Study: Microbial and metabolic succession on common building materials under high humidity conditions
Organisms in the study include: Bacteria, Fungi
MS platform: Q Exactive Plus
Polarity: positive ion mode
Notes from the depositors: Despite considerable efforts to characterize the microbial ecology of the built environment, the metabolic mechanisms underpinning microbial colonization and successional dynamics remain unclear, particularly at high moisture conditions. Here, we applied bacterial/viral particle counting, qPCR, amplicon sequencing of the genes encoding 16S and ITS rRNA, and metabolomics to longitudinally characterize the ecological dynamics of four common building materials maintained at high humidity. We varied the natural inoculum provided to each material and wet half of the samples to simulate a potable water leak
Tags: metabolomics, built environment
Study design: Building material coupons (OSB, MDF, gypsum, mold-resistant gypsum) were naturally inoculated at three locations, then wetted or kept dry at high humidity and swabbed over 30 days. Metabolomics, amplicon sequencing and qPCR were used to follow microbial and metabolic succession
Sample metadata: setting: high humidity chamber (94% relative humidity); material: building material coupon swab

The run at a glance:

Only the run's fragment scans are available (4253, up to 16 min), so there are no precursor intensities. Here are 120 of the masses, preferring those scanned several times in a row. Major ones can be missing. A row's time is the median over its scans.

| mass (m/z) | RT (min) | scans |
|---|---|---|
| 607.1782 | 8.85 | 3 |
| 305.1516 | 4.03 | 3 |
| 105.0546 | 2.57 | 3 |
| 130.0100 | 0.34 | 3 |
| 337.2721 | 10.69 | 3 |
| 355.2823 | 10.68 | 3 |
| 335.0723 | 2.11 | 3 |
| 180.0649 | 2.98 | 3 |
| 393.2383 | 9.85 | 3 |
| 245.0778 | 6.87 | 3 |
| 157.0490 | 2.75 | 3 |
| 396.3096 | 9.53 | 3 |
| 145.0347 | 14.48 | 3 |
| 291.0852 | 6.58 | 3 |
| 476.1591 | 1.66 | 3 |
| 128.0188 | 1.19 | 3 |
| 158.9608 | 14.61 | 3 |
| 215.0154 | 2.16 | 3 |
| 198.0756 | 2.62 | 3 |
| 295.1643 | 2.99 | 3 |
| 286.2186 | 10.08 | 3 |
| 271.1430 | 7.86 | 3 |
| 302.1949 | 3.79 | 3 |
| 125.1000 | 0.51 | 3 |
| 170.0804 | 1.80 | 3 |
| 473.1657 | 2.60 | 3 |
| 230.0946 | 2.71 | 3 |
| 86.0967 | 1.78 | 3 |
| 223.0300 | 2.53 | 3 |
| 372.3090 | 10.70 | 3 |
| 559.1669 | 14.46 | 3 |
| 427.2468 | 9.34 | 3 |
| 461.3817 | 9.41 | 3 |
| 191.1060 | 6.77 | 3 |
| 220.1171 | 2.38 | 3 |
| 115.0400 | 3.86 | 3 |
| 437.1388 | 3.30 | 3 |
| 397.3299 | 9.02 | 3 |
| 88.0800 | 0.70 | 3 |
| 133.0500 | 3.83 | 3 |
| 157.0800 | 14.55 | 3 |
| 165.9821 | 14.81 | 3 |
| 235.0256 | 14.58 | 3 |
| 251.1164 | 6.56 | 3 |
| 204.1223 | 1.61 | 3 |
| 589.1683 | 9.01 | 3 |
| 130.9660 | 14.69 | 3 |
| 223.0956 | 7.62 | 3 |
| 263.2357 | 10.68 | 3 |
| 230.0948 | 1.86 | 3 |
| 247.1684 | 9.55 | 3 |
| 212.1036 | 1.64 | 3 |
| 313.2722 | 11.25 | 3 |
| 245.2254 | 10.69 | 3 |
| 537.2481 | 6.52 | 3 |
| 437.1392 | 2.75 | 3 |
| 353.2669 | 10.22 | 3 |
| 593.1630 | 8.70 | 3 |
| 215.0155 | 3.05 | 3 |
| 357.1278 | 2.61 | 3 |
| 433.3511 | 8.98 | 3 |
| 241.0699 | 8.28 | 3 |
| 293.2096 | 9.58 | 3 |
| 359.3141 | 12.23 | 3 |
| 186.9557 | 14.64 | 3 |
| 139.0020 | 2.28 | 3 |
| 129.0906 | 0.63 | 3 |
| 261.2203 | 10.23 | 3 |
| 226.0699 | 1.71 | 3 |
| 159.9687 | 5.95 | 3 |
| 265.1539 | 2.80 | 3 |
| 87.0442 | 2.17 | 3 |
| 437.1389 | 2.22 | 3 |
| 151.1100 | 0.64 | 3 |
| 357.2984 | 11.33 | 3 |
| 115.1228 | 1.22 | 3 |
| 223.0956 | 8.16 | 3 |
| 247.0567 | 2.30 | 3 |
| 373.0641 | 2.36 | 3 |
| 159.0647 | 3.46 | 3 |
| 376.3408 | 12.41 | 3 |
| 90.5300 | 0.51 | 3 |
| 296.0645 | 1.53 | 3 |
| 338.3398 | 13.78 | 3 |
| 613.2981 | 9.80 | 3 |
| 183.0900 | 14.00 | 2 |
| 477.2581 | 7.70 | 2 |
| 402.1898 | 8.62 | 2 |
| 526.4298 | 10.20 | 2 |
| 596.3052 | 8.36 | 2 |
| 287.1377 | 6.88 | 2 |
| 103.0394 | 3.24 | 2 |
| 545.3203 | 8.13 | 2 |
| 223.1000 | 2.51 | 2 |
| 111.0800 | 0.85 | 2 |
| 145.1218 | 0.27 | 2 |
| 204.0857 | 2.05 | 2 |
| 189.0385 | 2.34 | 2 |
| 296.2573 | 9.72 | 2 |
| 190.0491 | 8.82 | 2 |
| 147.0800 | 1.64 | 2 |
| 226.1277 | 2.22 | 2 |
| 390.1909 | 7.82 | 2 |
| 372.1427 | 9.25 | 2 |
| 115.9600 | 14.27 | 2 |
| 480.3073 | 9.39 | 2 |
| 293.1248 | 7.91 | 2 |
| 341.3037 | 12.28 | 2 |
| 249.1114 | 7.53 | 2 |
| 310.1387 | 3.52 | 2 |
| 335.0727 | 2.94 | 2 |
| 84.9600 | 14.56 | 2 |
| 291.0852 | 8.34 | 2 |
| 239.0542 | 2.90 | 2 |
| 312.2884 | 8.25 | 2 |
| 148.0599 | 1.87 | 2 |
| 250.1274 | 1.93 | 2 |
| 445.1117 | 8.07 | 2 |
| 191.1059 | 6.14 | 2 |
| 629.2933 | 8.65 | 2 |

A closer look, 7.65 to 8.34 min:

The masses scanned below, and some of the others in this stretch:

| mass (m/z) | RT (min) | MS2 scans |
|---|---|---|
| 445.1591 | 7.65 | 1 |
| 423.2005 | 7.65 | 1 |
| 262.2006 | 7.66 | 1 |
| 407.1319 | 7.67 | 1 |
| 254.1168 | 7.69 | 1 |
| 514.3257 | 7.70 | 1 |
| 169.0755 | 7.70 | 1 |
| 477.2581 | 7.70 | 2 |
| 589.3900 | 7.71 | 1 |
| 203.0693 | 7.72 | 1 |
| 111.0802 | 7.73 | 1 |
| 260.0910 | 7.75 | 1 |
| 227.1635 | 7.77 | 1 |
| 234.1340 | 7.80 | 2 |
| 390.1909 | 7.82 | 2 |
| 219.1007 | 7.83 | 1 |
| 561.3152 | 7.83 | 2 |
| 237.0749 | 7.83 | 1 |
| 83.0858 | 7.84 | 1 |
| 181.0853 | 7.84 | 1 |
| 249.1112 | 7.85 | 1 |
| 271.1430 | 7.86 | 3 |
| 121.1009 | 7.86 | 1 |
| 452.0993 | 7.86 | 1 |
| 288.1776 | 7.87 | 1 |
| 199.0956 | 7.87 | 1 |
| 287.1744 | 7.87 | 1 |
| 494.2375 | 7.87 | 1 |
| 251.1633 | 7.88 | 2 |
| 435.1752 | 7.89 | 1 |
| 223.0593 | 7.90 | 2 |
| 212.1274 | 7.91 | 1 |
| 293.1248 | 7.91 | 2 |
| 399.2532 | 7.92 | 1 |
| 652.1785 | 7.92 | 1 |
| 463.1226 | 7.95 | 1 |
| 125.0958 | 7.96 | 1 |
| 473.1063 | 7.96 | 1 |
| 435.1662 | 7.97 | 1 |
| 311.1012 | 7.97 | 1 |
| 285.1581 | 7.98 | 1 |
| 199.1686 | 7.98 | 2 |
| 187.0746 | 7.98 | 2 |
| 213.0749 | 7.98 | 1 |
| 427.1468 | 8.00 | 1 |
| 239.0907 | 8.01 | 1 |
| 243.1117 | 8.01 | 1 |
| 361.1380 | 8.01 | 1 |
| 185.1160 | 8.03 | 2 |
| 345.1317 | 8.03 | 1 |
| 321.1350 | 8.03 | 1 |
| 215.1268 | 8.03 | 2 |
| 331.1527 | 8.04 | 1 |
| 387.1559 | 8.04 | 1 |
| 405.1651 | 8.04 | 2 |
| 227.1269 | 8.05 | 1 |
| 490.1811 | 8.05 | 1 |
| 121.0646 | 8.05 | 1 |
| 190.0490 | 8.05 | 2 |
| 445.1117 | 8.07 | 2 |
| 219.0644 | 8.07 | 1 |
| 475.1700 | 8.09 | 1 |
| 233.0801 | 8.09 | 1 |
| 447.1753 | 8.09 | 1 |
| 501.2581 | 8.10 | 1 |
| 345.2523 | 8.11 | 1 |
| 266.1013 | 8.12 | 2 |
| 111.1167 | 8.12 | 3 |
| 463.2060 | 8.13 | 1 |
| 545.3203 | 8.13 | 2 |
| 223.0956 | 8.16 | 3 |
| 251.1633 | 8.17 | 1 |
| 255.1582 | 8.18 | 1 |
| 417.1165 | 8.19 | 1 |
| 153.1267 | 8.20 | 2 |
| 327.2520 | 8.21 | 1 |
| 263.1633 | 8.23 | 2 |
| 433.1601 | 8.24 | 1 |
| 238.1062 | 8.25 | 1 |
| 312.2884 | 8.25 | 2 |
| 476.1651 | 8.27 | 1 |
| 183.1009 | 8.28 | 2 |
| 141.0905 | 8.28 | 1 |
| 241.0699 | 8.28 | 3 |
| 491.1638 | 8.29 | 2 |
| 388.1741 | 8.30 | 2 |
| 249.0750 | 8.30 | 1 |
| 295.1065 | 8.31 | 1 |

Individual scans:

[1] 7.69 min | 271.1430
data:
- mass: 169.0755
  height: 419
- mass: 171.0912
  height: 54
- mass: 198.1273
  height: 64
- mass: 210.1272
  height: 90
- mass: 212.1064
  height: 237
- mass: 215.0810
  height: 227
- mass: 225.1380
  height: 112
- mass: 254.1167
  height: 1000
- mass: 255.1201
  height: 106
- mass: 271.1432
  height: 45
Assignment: Ion formula C16H19N2O2+; adduct and structure open.
Peak assignments:
169.0755: C11H9N2+
171.0912: C11H11N2+
198.1273: C14H16N+ loss of C2H3NO2
210.1272: C15H16N+ loss of CH3NO2
212.1064: C14H14NO+ loss of C2H5NO
215.0810: C12H11N2O2+ loss of C4H8
225.1380: C15H17N2+ loss of CH2O2
254.1167: C16H16NO2+ loss of NH3
271.1432: C16H19N2O2+ (precursor)

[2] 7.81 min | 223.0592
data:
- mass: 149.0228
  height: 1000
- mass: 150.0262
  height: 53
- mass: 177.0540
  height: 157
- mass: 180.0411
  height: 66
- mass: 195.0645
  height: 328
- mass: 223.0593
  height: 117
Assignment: Ion formula C11H11O5+; adduct and structure open.
Peak assignments:
149.0228: C8H5O3+ loss of C3H6O2
177.0540: C10H9O3+ loss of CH2O2
195.0645: C10H11O4+ loss of CO
223.0593: C11H11O5+ (precursor)

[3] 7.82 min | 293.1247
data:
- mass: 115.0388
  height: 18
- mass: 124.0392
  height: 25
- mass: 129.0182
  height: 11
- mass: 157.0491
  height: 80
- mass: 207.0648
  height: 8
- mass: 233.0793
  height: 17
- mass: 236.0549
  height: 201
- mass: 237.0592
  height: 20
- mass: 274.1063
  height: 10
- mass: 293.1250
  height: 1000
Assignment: Tentatively Quinolactacin A, CCC(C)C1N=C(O)c2c1n(C)c1ccccc1c2=O (C16H18N2O2, [M+Na]+).
Peak assignments:
124.0392: C6H6NO2+
157.0491: C8H8NNaO+•
236.0549: C12H9N2NaO2+•
293.1250: C16H18N2NaO2+ (precursor)
Chance of each structure for C16H18N2O2 [M+Na]+:
Quinolactacin A, CCC(C)C1N=C(O)c2c1n(C)c1ccccc1c2=O (67%)
other (33%)

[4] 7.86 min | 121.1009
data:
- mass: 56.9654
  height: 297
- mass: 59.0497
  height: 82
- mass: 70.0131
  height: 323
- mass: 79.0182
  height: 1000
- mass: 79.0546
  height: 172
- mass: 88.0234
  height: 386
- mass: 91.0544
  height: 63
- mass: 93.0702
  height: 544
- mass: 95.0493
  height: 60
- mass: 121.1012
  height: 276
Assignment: Ion formula C9H13+; adduct and structure open. A better scan would help confirm this. Some main peaks are unassigned, so the spectrum may be mixed.

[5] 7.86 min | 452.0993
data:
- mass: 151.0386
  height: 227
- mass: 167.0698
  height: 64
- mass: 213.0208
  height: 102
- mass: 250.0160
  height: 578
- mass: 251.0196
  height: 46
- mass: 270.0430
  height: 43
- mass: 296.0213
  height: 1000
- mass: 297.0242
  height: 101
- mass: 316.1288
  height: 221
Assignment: Best ion formula, uncertain: C20H22NO9S+.
Peak assignments:
151.0386: C8H7O3+
167.0698: C9H11O3+
250.0160: C11H8NO4S+
270.0430: C11H12NO5S+
296.0213: C12H10NO6S+

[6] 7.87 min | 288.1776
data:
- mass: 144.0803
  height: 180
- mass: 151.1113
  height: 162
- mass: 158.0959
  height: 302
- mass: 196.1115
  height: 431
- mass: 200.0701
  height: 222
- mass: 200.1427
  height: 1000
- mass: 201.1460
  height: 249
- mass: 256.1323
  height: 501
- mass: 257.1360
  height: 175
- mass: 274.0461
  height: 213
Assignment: Likely formula C17H22N2O2 ([M+H]+, ion C17H23N2O2+). The selected precursor is its M+1 isotope peak.

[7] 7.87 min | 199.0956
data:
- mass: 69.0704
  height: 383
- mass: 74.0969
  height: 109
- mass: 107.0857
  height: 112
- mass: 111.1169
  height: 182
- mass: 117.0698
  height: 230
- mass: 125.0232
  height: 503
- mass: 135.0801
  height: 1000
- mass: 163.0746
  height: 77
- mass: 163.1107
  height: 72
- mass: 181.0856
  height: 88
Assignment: Likely formula C10H14O4 ([M+H]+, ion C10H15O4+).
Peak assignments:
69.0704: C5H9+
107.0857: C8H11+ loss of C2H4O4
111.1169: C8H15+ loss of C2O4
117.0698: C9H9+
125.0232: C6H5O3+ loss of C4H10O
135.0801: C9H11O+ loss of CH2O2 + H2O
163.0746: C10H11O2+ loss of 2 H2O
181.0856: C10H13O3+ loss of H2O

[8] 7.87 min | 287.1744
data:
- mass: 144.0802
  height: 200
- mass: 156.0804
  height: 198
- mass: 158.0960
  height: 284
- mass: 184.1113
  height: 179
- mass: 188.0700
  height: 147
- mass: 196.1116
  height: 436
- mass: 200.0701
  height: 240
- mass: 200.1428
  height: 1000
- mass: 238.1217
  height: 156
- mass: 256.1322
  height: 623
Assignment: Likely formula C17H22N2O2 ([M+H]+, ion C17H23N2O2+).
Peak assignments:
144.0802: C10H10N+
156.0804: C11H10N+
158.0960: C11H12N+
184.1113: C13H14N+
188.0700: C11H10NO2+ loss of C6H13N
196.1116: C14H14N+ loss of C3H9NO2
200.0701: C12H10NO2+ loss of C5H13N
200.1428: C14H18N+ loss of C3H5NO2
238.1217: C16H16NO+
256.1322: C16H18NO2+ loss of CH5N
Chance of each structure for C17H22N2O2 [M+H]+:
CNC(Cc1c[nH]c2cccc(CC=C(C)C)c12)C(=O)O (27%)
CC(C)=CCC12CC(C(=O)O)N(C)C1Nc1ccccc12 (in silico) (5%)
other (68%)

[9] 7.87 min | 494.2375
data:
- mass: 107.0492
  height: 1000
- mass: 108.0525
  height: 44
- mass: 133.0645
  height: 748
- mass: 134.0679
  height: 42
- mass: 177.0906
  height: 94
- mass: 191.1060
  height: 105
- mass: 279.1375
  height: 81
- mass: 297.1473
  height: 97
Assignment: [M+NH4]+, C25H32O9, O=C(CCc1ccc(O)cc1)CC(CCc1ccc(O)cc1)OC1OC(CO)C(O)C(O)C1O, 1,7-bis(4-hydroxyphenyl)-5-[(2R,3R,4S,5S,6R)-3,4,5-trihydroxy-6-(hydroxymethyl)oxan-2-yl]oxyheptan-3-one [level 2] Isomers are not excluded. (Diarylheptanoids).
Peak assignments:
107.0492: C7H7O+
133.0645: C9H9O+
177.0906: C11H13O2+
191.1060: C12H15O2+
297.1473: C19H21O3+

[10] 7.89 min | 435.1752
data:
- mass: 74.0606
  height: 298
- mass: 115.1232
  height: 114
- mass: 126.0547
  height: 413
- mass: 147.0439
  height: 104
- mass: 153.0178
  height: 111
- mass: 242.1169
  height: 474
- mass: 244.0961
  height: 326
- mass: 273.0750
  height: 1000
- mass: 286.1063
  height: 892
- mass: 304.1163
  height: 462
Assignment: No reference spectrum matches. Candidate ion formulas, none certain: C21H27N2O8+, score 0.26. By mass alone: 126.0547 C6H8NO2+, 115.1232 C6H15N2+, 74.0606 C3H8NO+.

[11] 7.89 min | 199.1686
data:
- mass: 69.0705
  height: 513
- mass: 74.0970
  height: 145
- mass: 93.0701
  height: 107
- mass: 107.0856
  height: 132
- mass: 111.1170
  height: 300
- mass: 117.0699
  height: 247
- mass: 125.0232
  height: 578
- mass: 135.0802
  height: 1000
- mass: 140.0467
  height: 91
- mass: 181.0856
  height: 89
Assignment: Likely formula C12H22O2 ([M+H]+, ion C12H23O2+). Some main peaks are unassigned, so the spectrum may be mixed.

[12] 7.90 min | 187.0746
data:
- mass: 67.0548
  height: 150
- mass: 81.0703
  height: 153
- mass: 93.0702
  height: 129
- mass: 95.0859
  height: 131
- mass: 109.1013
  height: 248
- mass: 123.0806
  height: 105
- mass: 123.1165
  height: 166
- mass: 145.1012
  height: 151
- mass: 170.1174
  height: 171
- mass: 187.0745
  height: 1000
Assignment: Best ion formula, uncertain: C12H11O2+.

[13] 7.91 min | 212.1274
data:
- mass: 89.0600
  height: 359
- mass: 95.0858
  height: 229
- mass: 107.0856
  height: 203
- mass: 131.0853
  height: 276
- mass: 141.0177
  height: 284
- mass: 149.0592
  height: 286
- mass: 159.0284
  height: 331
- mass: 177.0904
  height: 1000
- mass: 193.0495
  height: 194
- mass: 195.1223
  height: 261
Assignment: Likely formula C11H14O3 ([M+NH4]+, ion C11H18NO3+).
Peak assignments:
95.0858: C7H11+
107.0856: C8H11+
131.0853: C10H11+
149.0592: C9H9O2+
177.0904: C11H13O2+ loss of H2O + NH3

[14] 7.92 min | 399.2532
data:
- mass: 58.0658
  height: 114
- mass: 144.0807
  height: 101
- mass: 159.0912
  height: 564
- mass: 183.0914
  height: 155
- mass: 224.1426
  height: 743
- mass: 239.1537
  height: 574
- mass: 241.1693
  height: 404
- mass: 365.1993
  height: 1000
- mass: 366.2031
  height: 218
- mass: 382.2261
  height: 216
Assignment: Likely formula C26H30N4 ([M+H]+, ion C26H31N4+).
Peak assignments:
58.0658: C3H8N+
144.0807: C10H10N+
159.0912: C10H11N2+
183.0914: C12H11N2+
224.1426: C16H18N+
239.1537: C16H19N2+
241.1693: C16H21N2+
382.2261: C26H28N3+ loss of NH3
Chance of each structure for C26H30N4 [M+H]+:
Communesin K, CC(C)=CC1c2cccc3c2C24CCN1C1NCCC12c1ccccc1NC4N3C (41%)
c1ccc2c3c([nH]c2c1)C(CCCCC1NCCc2c1[nH]c1ccccc21)NCC3 (11%)
CC1(C)CC23c4ccccc4NC2N2C(c4[nH]c5ccccc5c4CC2(C)C)C3N1 (3%)
other (45%)

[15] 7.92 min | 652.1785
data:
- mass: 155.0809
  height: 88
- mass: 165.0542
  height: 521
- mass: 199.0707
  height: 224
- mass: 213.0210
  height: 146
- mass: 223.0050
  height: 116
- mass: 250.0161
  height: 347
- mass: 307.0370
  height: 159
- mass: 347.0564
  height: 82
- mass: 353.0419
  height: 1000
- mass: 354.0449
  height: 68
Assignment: Best ion formula, uncertain: C28H34N3O13S+.
Peak assignments:
155.0809: C7H11N2O2+
165.0542: C9H9O3+
199.0707: C8H11N2O4+
213.0210: C9H9O4S+
347.0564: C8H15N2O13+

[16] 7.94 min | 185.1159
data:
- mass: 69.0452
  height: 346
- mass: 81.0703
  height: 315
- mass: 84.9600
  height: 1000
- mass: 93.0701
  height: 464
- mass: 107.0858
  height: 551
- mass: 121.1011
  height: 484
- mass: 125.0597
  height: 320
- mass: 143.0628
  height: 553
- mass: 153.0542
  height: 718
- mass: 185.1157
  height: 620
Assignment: Ion formula C10H17O3+; adduct and structure open. A better scan would help confirm this.

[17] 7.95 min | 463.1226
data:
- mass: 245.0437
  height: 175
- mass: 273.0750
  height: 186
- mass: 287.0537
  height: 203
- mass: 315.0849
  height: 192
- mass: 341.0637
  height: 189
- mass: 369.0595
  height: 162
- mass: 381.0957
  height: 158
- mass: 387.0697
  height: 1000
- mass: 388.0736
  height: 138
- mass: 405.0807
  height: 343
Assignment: Ion formula C22H23O11+; adduct and structure open.
Peak assignments:
245.0437: C13H9O5+
273.0750: C15H13O5+
287.0537: C15H11O6+
315.0849: C17H15O6+
369.0595: C19H13O8+
381.0957: C21H17O7+
387.0697: C19H15O9+ loss of C3H8O2
405.0807: C19H17O10+ loss of C3H6O

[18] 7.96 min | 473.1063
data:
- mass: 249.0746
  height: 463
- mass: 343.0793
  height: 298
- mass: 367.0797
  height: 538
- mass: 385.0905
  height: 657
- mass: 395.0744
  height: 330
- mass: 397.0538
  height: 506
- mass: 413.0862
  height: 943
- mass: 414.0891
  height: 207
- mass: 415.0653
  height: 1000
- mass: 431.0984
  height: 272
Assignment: Likely formula C23H20O11 ([M+H]+, ion C23H21O11+).
Peak assignments:
249.0746: C13H13O5+
367.0797: C20H15O7+
385.0905: C20H17O8+ loss of C3H4O3
395.0744: C21H15O8+ loss of C2H6O3
397.0538: C20H13O9+ loss of C3H8O2
413.0862: C21H17O9+ loss of C2H4O2
415.0653: C20H15O10+ loss of C3H6O
431.0984: C21H19O10+ loss of C2H2O

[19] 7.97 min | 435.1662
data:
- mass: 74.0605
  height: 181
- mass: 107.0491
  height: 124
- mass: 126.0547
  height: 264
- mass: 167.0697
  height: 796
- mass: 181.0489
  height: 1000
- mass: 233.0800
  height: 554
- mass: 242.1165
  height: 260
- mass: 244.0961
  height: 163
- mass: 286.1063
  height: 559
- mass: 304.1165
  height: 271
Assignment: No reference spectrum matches. Candidate ion formulas, none certain: C23H23N4O5+, score 0.08. By mass alone: 126.0547 C6H8NO2+, 107.0491 C7H7O+, 74.0605 C3H8NO+.

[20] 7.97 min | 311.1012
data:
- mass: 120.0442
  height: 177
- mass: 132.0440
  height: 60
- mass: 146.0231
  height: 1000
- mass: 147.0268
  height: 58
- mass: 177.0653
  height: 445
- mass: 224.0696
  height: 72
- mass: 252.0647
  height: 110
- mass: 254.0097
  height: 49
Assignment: C17H14N2O4, seen as [M+H]+. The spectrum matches Cyclopenol, c1ccc2c(c1)C(=O)N(C)C1(OC1c1cccc(O)c1)C(=O)N2 (MSI level 2). Compound class: Benzodiazepines.
Peak assignments:
120.0442: C7H6NO+
132.0440: C8H6NO+
177.0653: C9H9N2O2+
224.0696: C14H10NO2+ loss of C3H5NO2
252.0647: C15H10NO3+ loss of C2H5NO

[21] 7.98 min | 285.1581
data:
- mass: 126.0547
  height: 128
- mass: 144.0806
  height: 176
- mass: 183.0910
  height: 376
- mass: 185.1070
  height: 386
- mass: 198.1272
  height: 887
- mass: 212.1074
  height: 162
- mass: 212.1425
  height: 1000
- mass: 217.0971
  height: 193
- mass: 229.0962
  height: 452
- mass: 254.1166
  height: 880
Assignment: Likely formula C17H20N2O2 ([M+H]+, ion C17H21N2O2+).
Peak assignments:
126.0547: C6H8NO2+
144.0806: C10H10N+
183.0910: C12H11N2+
185.1070: C12H13N2+
198.1272: C14H16N+ loss of C3H5NO2
212.1074: C14H14NO+ loss of C3H7NO
212.1425: C15H18N+ loss of C2H3NO2
217.0971: C12H13N2O2+ loss of C5H8
229.0962: C13H13N2O2+ loss of C4H8
254.1166: C16H16NO2+ loss of CH5N
Chance of each structure for C17H20N2O2 [M+H]+:
Penipaline A, CC(C)=CCc1cccc2c3c([nH]c12)CNC(C(=O)O)C3 (36%)
CC(C)=CC1c2cccc3[nH]cc(c23)CC(C(=O)O)N1C (in silico) (4%)
other (60%)

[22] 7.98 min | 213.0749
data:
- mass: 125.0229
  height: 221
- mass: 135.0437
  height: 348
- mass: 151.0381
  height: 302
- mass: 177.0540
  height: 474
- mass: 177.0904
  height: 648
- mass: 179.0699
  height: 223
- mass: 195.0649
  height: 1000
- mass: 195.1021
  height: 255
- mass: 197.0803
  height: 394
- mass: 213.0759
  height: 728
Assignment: Likely formula C10H12O5 ([M+H]+, ion C10H13O5+).
Peak assignments:
125.0229: C6H5O3+ loss of C4H8O2
135.0437: C8H7O2+ loss of C2H6O3
151.0381: C8H7O3+ loss of C2H6O2
177.0540: C10H9O3+ loss of 2 H2O
195.0649: C10H11O4+ loss of H2O
213.0759: C10H13O5+ (precursor)

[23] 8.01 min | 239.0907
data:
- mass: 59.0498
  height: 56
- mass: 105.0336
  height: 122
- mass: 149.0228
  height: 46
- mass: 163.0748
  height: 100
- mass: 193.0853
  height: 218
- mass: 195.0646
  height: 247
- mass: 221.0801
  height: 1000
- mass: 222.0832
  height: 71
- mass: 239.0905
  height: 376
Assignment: Likely formula C12H14O5 ([M+H]+, ion C12H15O5+).
Peak assignments:
59.0498: C3H7O+
105.0336: C7H5O+
149.0228: C8H5O3+ loss of C4H10O2
163.0748: C10H11O2+ loss of C2H4O3
193.0853: C11H13O3+ loss of CH2O2
195.0646: C10H11O4+ loss of C2H4O
221.0801: C12H13O4+ loss of H2O
239.0905: C12H15O5+ (precursor)
Chance of each structure for C12H14O5 [M+H]+:
CCCc1cc2c(c(=O)o1)C(=O)C(O)C(C)O2 (17%)
CC=Cc1cc2c(c(=O)o1)C(O)C(C(C)O)O2 (16%)
other (67%)

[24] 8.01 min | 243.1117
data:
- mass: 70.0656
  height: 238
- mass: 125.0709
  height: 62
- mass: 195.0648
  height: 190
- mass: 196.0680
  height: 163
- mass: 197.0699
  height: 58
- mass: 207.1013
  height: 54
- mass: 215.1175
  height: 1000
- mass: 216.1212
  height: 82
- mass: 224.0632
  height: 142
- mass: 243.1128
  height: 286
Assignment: Likely formula C14H14N2O2 ([M+H]+, ion C14H15N2O2+).
Peak assignments:
70.0656: C4H8N+
125.0709: C6H9N2O+
215.1175: C13H15N2O+ loss of CO
243.1128: C14H15N2O2+ (precursor)

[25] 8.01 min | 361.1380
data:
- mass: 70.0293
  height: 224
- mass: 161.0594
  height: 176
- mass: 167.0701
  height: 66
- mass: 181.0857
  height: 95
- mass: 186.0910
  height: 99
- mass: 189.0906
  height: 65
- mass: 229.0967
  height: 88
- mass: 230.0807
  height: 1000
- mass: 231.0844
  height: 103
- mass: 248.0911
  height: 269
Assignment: Best ion formula, uncertain: C18H21N2O6+.
Peak assignments:
70.0293: C3H4NO+
161.0594: C10H9O2+
167.0701: C9H11O3+
181.0857: C10H13O3+
186.0910: C12H12NO+
189.0906: C12H13O2+
229.0967: C13H13N2O2+
230.0807: C13H12NO3+
248.0911: C13H14NO4+

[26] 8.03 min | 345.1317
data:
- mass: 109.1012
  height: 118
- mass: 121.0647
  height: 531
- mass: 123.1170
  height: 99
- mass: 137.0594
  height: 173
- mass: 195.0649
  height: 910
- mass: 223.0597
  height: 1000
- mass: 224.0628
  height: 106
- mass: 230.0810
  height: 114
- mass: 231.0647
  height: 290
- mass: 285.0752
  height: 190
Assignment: Likely formula C19H20O6 ([M+H]+, ion C19H21O6+).
Peak assignments:
109.1012: C8H13+
121.0647: C8H9O+
123.1170: C9H15+
137.0594: C8H9O2+
195.0649: C10H11O4+
223.0597: C11H11O5+
231.0647: C13H11O4+
285.0752: C16H13O5+ loss of C3H8O

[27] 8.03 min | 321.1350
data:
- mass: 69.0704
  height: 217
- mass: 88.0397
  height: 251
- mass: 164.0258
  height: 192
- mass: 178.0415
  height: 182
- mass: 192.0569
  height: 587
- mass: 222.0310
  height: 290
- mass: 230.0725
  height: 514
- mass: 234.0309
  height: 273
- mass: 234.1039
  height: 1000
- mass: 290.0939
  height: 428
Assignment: Likely formula C17H21ClN2O2 ([M+H]+, ion C17H22ClN2O2+).
Peak assignments:
69.0704: C5H9+
88.0397: C3H6NO2+
164.0258: C9H7ClN+
178.0415: C10H9ClN+
192.0569: C11H11ClN+
222.0310: C11H9ClNO2+ loss of C6H13N
230.0725: C14H13ClN+ loss of C3H9NO2
234.0309: C12H9ClNO2+ loss of C5H13N
234.1039: C14H17ClN+ loss of C3H5NO2
290.0939: C16H17ClNO2+ loss of CH5N

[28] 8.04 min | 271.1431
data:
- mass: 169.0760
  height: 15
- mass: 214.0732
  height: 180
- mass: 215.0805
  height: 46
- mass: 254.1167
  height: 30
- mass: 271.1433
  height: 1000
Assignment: This mass peaks at the same time as that of scan 3, and together they fit one molecule, C16H18N2O2, as [M+Na]+ there and [M+H]+ here. Tentatively Quinolactacin A, CCC(C)C1N=C(O)c2c1n(C)c1ccccc1c2=O (C16H18N2O2, [M+H]+). Likely class: Quinolines and derivatives.
Peak assignments:
169.0760: C11H9N2+
214.0732: C12H10N2O2+•
215.0805: C12H11N2O2+ loss of C4H8
254.1167: C16H16NO2+ loss of NH3
271.1433: C16H19N2O2+ (precursor)
Chance of each structure for C16H18N2O2 [M+H]+:
Quinolactacin A, CCC(C)C1N=C(O)c2c1n(C)c1ccccc1c2=O (56%)
Quinolactacin E, CC(C)CC1NC(=O)c2c1n(C)c1ccccc1c2=O (6%)
Quinocitrinine B, CCC(C)C1NC(=O)c2cc3ccc(=O)cc-3n(C)c21 (4%)
other (34%)

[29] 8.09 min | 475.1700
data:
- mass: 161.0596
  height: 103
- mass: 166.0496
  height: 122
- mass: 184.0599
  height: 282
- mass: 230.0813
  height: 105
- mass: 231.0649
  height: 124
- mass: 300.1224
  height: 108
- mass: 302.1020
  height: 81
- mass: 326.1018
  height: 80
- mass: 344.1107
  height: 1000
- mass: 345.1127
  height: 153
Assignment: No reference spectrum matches. Candidate ion formulas, none certain: C23H27N2O9+, score 0.23.

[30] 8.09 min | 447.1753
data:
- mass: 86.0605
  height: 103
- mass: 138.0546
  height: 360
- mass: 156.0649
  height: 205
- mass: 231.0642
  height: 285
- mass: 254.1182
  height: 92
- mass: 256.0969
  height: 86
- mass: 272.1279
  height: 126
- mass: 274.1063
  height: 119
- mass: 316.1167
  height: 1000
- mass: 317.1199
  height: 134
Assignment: Best ion formula, uncertain: C22H27N2O8+.
Peak assignments:
86.0605: C4H8NO+
138.0546: C7H8NO2+
156.0649: C7H10NO3+
231.0642: C13H11O4+
254.1182: C16H16NO2+
256.0969: C15H14NO3+
272.1279: C16H18NO3+
274.1063: C15H16NO4+
316.1167: C17H18NO5+

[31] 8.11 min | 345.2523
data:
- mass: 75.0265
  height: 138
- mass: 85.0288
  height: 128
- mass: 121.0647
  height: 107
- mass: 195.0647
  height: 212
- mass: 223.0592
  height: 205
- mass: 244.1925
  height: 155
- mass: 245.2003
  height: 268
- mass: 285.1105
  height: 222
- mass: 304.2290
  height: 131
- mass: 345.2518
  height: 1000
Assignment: Best ion formula, uncertain: C21H33N2O2+.

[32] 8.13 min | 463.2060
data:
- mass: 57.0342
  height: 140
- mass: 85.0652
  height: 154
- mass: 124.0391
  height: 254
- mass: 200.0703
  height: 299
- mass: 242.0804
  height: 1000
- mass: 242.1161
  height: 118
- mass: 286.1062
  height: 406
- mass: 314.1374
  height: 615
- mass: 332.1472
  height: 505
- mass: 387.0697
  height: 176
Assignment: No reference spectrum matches. Formula: undetermined. By mass alone: 124.0391 C6H6NO2+, 85.0652 C5H9O+.

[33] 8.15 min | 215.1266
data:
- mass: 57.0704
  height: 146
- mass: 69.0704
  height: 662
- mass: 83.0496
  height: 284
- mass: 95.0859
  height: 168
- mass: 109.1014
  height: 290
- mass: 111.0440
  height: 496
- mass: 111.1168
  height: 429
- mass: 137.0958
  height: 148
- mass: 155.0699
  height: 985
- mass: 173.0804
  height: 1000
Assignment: Likely formula C11H18O4 ([M+H]+, ion C11H19O4+).
Peak assignments:
57.0704: C4H9+
69.0704: C5H9+
83.0496: C5H7O+
95.0859: C7H11+
109.1014: C8H13+
111.0440: C6H7O2+
111.1168: C8H15+
137.0958: C9H13O+ loss of C2H6O3
155.0699: C8H11O3+ loss of C3H8O
173.0804: C8H13O4+ loss of C3H6

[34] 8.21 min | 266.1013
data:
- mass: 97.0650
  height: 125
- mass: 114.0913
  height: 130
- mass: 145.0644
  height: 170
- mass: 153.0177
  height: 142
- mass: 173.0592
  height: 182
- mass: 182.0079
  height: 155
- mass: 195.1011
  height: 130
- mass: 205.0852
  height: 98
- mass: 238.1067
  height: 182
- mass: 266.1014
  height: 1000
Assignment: Best ion formula, uncertain: C13H16NO5+.
Peak assignments:
97.0650: C6H9O+
114.0913: C6H12NO+
145.0644: C10H9O+
153.0177: C7H5O4+
173.0592: C11H9O2+ loss of C2H7NO3
182.0079: C7H4NO5+ loss of C6H12
195.1011: C11H15O3+ loss of C2HNO2
205.0852: C12H13O3+ loss of CH3NO2
238.1067: C12H16NO4+ loss of CO
266.1014: C13H16NO5+ (precursor)

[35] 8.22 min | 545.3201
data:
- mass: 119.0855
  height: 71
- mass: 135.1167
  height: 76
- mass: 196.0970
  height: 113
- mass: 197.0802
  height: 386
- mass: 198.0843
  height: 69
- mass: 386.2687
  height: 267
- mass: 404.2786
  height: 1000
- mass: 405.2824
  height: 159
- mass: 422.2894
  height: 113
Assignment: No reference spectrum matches. Candidate ion formulas, none certain: C30H45N2O7+, score 0.47. By mass alone: 135.1167 C10H15+, 119.0855 C9H11+.

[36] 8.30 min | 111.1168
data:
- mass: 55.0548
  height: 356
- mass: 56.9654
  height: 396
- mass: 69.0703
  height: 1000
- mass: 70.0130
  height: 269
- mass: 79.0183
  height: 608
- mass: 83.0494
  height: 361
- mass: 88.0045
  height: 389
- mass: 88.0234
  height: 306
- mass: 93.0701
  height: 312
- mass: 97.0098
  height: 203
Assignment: Ion formula C8H15+; adduct and structure open. A better scan would help confirm this.

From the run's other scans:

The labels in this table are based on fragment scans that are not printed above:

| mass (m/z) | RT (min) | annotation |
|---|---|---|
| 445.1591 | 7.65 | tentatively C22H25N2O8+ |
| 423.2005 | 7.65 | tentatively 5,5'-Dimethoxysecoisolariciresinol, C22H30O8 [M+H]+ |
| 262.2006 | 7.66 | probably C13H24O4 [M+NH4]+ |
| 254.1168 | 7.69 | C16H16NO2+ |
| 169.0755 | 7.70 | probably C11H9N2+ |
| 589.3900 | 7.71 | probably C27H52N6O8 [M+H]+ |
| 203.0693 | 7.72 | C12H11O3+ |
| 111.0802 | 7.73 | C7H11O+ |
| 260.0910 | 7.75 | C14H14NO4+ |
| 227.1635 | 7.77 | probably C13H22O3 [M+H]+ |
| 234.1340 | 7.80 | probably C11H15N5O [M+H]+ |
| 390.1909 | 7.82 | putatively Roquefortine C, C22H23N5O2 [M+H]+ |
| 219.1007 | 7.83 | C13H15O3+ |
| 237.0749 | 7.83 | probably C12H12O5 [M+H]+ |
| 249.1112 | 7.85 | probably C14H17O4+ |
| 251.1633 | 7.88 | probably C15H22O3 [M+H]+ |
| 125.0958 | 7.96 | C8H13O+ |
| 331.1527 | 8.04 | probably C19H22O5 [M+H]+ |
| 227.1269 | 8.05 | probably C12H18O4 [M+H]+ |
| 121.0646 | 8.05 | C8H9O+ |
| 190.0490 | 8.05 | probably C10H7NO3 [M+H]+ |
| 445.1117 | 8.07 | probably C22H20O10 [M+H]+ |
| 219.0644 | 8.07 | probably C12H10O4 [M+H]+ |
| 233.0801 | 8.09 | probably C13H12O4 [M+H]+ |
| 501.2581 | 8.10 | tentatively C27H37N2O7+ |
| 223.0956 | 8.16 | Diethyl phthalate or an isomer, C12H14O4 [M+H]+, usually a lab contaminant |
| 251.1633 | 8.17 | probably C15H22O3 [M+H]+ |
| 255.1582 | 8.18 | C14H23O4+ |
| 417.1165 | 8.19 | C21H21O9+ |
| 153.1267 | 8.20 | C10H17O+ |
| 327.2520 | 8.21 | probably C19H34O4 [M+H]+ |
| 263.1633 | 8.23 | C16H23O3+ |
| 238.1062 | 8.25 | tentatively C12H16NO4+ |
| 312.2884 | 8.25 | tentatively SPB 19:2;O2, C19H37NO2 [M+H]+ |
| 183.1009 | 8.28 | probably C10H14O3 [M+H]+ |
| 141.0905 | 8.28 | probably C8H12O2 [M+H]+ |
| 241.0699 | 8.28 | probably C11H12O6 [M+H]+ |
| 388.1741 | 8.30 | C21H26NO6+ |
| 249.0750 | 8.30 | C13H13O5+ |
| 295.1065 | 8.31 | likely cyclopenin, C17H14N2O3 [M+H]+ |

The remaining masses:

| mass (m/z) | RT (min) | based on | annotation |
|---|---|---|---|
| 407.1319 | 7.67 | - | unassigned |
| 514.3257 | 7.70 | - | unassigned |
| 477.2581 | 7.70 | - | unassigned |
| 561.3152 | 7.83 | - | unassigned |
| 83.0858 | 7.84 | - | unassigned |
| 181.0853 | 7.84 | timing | probably [M+H-H2O]+ of the molecule that gives 199.0956 (C10H14O4) |
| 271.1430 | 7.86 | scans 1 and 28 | tentatively Quinolactacin A, C16H18N2O2 [M+H]+ |
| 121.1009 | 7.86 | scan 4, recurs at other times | probably C9H13+ (the spectrum may be mixed) (perhaps background, or a peak's tail) |
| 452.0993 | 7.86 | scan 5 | tentatively C20H22NO9S+ |
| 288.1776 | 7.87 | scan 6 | perhaps an isotope peak of C17H23N2O2+ |
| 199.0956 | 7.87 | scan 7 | probably C10H14O4 [M+H]+ |
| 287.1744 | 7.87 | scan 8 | probably C17H22N2O2 [M+H]+ |
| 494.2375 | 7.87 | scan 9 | putatively 1,7-bis(4-hydroxyphenyl)-5-[(2R,3R,4S,5S,6R)-3,4,5-trihydroxy-6-(hydroxymethyl)oxan-2-yl]oxyheptan-3-one or an isomer, C25H32O9 [M+NH4]+ |
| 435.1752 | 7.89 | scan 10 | unassigned |
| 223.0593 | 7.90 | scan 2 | C11H11O5+ |
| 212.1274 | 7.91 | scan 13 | probably C11H14O3 [M+NH4]+ |
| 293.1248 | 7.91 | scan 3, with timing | probably [M+Na]+ of the molecule that gives 271.1430 (tentatively Quinolactacin A) |
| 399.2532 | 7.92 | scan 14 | probably C26H30N4 [M+H]+ |
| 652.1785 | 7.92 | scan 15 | tentatively C28H34N3O13S+ |
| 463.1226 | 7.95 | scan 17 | C22H23O11+ |
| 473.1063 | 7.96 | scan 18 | probably C23H20O11 [M+H]+ |
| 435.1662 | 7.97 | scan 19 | unassigned |
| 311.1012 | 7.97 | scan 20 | putatively Cyclopenol, C17H14N2O4 [M+H]+ |
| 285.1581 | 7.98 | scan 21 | probably C17H20N2O2 [M+H]+ |
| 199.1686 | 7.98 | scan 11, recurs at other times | probably C12H22O2 [M+H]+ (the spectrum may be mixed) (perhaps background, or a peak's tail) |
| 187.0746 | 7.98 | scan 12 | tentatively C12H11O2+ |
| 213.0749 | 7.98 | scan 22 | probably C10H12O5 [M+H]+ |
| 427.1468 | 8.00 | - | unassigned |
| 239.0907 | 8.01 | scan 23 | probably C12H14O5 [M+H]+ |
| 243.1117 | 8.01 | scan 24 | probably C14H14N2O2 [M+H]+ |
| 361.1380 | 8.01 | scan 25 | tentatively C18H21N2O6+ |
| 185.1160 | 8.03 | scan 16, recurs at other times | probably C10H17O3+ (perhaps background, or a peak's tail) |
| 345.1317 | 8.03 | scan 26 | probably C19H20O6 [M+H]+ |
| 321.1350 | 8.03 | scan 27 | probably C17H21ClN2O2 [M+H]+ |
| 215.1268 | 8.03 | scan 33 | probably C11H18O4 [M+H]+ |
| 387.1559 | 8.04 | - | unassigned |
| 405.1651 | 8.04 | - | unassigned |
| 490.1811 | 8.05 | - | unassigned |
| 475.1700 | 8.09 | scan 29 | unassigned |
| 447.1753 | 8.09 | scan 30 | tentatively C22H27N2O8+ |
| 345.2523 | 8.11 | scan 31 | tentatively C21H33N2O2+ |
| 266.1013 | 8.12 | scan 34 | tentatively C13H16NO5+ |
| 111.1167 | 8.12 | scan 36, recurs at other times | probably C8H15+ (perhaps background, or a peak's tail) |
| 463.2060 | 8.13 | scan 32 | unassigned |
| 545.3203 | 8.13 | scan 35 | unassigned |
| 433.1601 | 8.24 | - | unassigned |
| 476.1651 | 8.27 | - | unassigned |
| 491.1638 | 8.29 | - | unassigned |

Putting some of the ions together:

- At 7.86 min, 2 masses probably come from one molecule, tentatively Quinolactacin A (C16H18N2O2): 271.1430 [M+H]+ and 293.1248 [M+Na]+.
- At 7.87 min, 2 masses probably come from one molecule, C10H14O4: 199.0956 [M+H]+ and 181.0853 [M+H-H2O]+.